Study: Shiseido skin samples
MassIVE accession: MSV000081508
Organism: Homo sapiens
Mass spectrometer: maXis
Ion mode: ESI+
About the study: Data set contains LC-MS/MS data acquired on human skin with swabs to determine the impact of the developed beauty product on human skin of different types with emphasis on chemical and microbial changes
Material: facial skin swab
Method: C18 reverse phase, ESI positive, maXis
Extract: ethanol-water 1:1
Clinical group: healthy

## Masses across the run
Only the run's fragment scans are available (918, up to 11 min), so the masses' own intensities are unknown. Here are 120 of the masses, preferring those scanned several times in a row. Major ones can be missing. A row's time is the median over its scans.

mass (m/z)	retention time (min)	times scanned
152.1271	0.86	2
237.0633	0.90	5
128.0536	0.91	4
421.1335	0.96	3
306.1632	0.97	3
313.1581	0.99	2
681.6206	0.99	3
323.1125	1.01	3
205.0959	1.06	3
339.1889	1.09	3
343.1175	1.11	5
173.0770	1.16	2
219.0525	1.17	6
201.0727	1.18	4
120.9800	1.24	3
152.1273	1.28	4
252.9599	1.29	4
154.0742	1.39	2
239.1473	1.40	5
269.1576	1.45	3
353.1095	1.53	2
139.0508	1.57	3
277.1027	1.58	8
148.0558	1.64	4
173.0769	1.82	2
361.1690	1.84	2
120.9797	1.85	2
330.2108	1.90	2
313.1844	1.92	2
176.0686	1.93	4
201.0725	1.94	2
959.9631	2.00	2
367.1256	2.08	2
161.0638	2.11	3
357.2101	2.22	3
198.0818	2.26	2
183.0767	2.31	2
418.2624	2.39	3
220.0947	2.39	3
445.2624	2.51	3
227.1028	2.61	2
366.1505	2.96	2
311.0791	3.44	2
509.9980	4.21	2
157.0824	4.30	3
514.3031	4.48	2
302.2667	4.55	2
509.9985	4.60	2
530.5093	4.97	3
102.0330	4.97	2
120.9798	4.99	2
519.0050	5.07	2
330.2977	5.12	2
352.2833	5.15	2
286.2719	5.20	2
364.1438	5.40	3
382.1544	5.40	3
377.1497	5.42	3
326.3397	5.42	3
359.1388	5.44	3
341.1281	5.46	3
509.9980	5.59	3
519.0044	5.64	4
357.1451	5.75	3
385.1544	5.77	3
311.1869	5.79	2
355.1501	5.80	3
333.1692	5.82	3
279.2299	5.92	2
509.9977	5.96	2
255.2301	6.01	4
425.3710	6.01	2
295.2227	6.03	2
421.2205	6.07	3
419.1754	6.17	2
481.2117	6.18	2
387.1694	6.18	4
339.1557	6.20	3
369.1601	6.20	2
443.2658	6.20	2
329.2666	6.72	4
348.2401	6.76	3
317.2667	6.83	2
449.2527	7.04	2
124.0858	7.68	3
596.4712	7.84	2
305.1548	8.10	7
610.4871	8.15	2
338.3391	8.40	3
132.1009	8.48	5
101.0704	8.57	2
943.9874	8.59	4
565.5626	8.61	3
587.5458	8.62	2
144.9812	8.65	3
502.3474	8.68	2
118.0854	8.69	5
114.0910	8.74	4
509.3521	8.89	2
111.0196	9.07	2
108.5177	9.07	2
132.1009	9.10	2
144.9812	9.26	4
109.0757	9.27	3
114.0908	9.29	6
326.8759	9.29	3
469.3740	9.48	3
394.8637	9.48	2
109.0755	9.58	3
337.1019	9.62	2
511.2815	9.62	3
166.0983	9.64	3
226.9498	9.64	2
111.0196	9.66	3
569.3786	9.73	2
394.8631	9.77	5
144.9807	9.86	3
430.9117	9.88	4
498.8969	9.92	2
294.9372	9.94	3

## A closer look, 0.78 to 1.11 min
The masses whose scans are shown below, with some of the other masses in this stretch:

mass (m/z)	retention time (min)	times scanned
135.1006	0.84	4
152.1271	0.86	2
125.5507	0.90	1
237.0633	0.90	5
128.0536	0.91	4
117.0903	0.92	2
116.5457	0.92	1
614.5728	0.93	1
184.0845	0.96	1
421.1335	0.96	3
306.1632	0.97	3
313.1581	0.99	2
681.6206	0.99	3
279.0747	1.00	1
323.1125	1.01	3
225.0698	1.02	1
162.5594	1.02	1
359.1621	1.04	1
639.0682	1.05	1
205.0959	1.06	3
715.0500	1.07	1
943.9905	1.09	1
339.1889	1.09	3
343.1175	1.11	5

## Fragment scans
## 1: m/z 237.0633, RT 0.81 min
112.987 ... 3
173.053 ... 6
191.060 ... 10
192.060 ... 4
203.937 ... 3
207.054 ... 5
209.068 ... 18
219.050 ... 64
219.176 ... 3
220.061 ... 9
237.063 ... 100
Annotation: Neutral losses: CO to 209.068, CH2O2 to 191.060. Candidate ion formulas, none certain: C9H9N4O4+ 0.17.

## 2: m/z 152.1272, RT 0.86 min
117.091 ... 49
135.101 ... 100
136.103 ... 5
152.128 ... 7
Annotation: Ion C6H18NO3+, likely [M+NH4]+ of C6H14O3; structure open. Estimated probability 0.81. Class: Organooxygen compounds.
Assigned peaks:
- m/z 117.091 C6H13O2+
- m/z 135.101 C6H15O3+
- m/z 152.128 C6H18NO3+ (precursor)
Candidates for C6H14O3 [M+NH4]+, with the chance of each:
- 1,1'-oxydi-2-propanol, CC(O)COCC(C)O: 0.17
- poly(propylene glycol) macromolecule, CC(O)COC(C)CO: 0.12
- 3-(3-hydroxypropoxy)propan-1-ol, OCCCOCCCO: 0.07
- something else: 0.64

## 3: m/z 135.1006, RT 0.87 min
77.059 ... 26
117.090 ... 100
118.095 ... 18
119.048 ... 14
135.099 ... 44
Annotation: Elutes with scan 2, and together they fit one molecule, C6H14O3, as [M+NH4]+ there and [M+H]+ here. The ion is then C6H15O3+.
Assigned peaks:
- m/z 77.059 C3H9O2+
- m/z 117.090 C6H13O2+

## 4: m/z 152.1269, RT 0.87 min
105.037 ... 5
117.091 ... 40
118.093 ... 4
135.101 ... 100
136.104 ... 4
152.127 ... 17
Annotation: Ion C6H18NO3+, likely [M+NH4]+ of C6H14O3; structure open. Estimated probability 0.81. Class: Organooxygen compounds.
Assigned peaks:
- m/z 117.091 C6H13O2+
- m/z 135.101 C6H15O3+
- m/z 152.127 C6H18NO3+ (precursor)
Candidates for C6H14O3 [M+NH4]+, with the chance of each:
- 1,1'-oxydi-2-propanol, CC(O)COCC(C)O: 0.17
- poly(propylene glycol) macromolecule, CC(O)COC(C)CO: 0.12
- 3-(3-hydroxypropoxy)propan-1-ol, OCCCOCCCO: 0.07
- something else: 0.64

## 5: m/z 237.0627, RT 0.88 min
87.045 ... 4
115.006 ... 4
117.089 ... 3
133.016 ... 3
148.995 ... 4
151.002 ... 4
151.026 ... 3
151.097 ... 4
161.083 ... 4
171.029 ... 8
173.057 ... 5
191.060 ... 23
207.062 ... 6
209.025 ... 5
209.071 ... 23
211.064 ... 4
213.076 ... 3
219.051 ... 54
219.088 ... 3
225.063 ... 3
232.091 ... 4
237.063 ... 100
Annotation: Likely metal adduct ion. Estimated probability 0.87.

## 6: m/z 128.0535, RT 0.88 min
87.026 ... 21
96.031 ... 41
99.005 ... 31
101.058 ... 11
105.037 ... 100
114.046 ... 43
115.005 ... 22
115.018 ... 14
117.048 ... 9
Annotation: Tentative composition C6H10NS+. This scan alone may not settle the call. Some main peaks are unassigned, so the spectrum may be mixed.

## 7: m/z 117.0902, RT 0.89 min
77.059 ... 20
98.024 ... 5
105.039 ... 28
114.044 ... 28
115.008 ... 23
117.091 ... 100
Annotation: Tentative composition C6H13O2+.

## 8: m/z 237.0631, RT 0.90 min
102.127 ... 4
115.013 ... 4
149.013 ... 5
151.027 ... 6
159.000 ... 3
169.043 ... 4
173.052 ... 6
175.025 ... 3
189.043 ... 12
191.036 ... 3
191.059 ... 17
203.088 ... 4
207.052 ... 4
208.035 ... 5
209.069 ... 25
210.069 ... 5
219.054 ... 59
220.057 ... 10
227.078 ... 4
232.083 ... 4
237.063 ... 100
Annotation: Likely metal adduct ion. Estimated probability 0.87.

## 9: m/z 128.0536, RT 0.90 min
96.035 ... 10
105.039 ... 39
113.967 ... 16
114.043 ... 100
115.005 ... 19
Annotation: Tentative composition C6H10NS+. This scan alone may not settle the call. Some main peaks are unassigned, so the spectrum may be mixed.

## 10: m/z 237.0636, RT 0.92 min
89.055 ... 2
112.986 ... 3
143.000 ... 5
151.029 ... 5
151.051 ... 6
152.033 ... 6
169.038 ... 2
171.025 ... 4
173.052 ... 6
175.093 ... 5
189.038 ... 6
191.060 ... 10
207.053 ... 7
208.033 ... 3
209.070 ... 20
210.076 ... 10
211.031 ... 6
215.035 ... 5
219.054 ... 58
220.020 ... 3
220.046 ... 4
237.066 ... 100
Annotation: Ion C14H9N2O2+, likely [M+H]+ of C14H8N2O2; structure open. This scan alone may not settle the call. Estimated probability 0.80.
Assigned peaks:
- m/z 191.060 C13H7N2+
- m/z 207.053 C13H7N2O+
- m/z 209.070 C13H9N2O+
- m/z 237.066 C14H9N2O2+ (precursor)
Candidates for C14H8N2O2 [M+H]+, with the chance of each:
- O=c1[nH]c2cc3c4c(cccc4c2[nH]c1=O)C=C3: 0.20
- O=c1ccc2nc(O)cc3c4ccccc4n1c23: 0.08
- O=c1cccc(C#CC#Cc2cccc(=O)[nH]2)[nH]1: 0.06
- something else: 0.66

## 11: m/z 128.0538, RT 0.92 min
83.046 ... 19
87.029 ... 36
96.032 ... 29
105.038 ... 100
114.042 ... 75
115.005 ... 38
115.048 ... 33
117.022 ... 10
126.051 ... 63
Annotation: Ion formula C6H10NS+; adduct and structure open. This scan alone may not settle the call. Some main peaks are unassigned, so the spectrum may be mixed.

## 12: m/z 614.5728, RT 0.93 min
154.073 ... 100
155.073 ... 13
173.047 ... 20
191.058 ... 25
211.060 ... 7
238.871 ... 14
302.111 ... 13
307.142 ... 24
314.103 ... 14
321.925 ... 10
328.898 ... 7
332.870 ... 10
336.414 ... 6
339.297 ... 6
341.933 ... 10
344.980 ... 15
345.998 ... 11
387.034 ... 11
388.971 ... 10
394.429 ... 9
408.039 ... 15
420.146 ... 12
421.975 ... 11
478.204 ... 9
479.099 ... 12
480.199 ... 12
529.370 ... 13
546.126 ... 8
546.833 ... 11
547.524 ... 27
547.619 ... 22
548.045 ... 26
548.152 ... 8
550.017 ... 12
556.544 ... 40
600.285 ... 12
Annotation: Candidate ion formulas, none certain: C37H76NO5+ 0.12.

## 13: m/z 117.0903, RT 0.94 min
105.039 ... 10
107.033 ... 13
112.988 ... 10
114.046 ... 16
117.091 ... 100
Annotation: Tentative composition C6H13O2+.

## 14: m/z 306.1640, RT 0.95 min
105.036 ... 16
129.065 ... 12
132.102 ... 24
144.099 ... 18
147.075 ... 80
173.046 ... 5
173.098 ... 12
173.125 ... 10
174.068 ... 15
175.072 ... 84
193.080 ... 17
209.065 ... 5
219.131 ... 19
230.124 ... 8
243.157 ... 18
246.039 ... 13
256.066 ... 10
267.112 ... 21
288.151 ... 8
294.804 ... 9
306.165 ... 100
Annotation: Ion C12H24N3O6+, likely [M+H]+ of C12H23N3O6; structure open. Estimated probability 0.91. Class: Polypeptides. This scan alone may not settle the call.
Assigned peaks:
- m/z 129.065 C5H9N2O2+
- m/z 132.102 C6H14NO2+
- m/z 147.075 C5H11N2O3+
- m/z 173.046 C7H9O5+
- m/z 175.072 C6H11N2O4+
- m/z 306.165 C12H24N3O6+ (precursor)

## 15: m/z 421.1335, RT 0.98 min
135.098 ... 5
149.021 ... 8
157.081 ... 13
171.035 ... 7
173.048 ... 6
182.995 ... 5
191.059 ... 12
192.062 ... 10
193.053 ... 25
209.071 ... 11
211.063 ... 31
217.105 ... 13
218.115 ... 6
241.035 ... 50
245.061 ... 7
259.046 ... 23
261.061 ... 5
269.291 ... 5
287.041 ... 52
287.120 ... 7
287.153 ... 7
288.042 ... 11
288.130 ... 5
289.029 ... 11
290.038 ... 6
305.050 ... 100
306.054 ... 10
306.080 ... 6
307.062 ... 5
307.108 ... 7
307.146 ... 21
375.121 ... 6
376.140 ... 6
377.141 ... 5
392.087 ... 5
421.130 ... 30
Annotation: Candidate ion formulas, none certain: C22H21N4O3S+ 0.10.

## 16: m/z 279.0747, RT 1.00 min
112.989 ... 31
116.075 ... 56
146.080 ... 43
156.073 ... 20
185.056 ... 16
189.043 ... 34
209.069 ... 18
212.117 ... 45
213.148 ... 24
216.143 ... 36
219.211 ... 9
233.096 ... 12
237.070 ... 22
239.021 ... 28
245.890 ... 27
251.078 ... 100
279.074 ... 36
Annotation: Tentative composition C16H11N2O3+. This scan alone may not settle the call. Some main peaks are unassigned, so the spectrum may be mixed.

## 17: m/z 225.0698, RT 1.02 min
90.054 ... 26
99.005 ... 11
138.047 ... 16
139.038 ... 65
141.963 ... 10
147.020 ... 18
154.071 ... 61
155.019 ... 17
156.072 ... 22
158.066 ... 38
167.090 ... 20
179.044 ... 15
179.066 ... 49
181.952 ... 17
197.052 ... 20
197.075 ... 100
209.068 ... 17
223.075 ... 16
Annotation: Neutral losses: CO to 197.075, CH2O2 to 179.066. Fragments with one fitting formula: 90.054 C3H8NO2+.

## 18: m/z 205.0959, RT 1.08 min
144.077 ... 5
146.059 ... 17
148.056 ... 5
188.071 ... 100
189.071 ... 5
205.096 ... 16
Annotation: [M+H]+ of C11H12N2O2, probably Tryptophan, NC(Cc1c[nH]c2ccccc12)C(=O)O. Estimated probability 0.81. Class: Indoles and derivatives.
Assigned peaks:
- m/z 146.059 C9H8NO+
- m/z 188.071 C11H10NO2+
- m/z 205.096 C11H13N2O2+ (precursor)
Candidates for C11H12N2O2 [M+H]+, with the chance of each:
- Tryptophan, NC(Cc1c[nH]c2ccccc12)C(=O)O: 0.81
- something else: 0.19

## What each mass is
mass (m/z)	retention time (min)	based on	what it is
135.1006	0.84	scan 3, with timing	probably [M+H]+ of the molecule that gives 152.1271 (C6H14O3)
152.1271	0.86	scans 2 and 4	probably C6H14O3 [M+NH4]+
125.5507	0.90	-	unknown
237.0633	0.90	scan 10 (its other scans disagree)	probably C14H8N2O2 [M+H]+
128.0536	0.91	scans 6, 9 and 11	tentatively C6H10NS+ (the spectrum may be mixed)
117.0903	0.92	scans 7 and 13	tentatively C6H13O2+
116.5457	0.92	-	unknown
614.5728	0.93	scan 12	unknown
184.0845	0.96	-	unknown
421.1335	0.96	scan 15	unknown
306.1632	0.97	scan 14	probably C12H23N3O6 [M+H]+
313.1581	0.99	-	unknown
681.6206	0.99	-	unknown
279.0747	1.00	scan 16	tentatively C16H11N2O3+ (the spectrum may be mixed)
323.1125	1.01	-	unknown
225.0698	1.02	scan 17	unknown
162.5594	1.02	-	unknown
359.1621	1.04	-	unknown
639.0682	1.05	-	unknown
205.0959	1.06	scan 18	likely Tryptophan, C11H12N2O2 [M+H]+
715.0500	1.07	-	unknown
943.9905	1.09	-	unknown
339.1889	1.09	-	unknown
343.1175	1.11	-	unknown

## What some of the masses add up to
- At 0.86 min, 2 masses probably come from one molecule, C6H14O3: 152.1271 [M+NH4]+ and 135.1006 [M+H]+.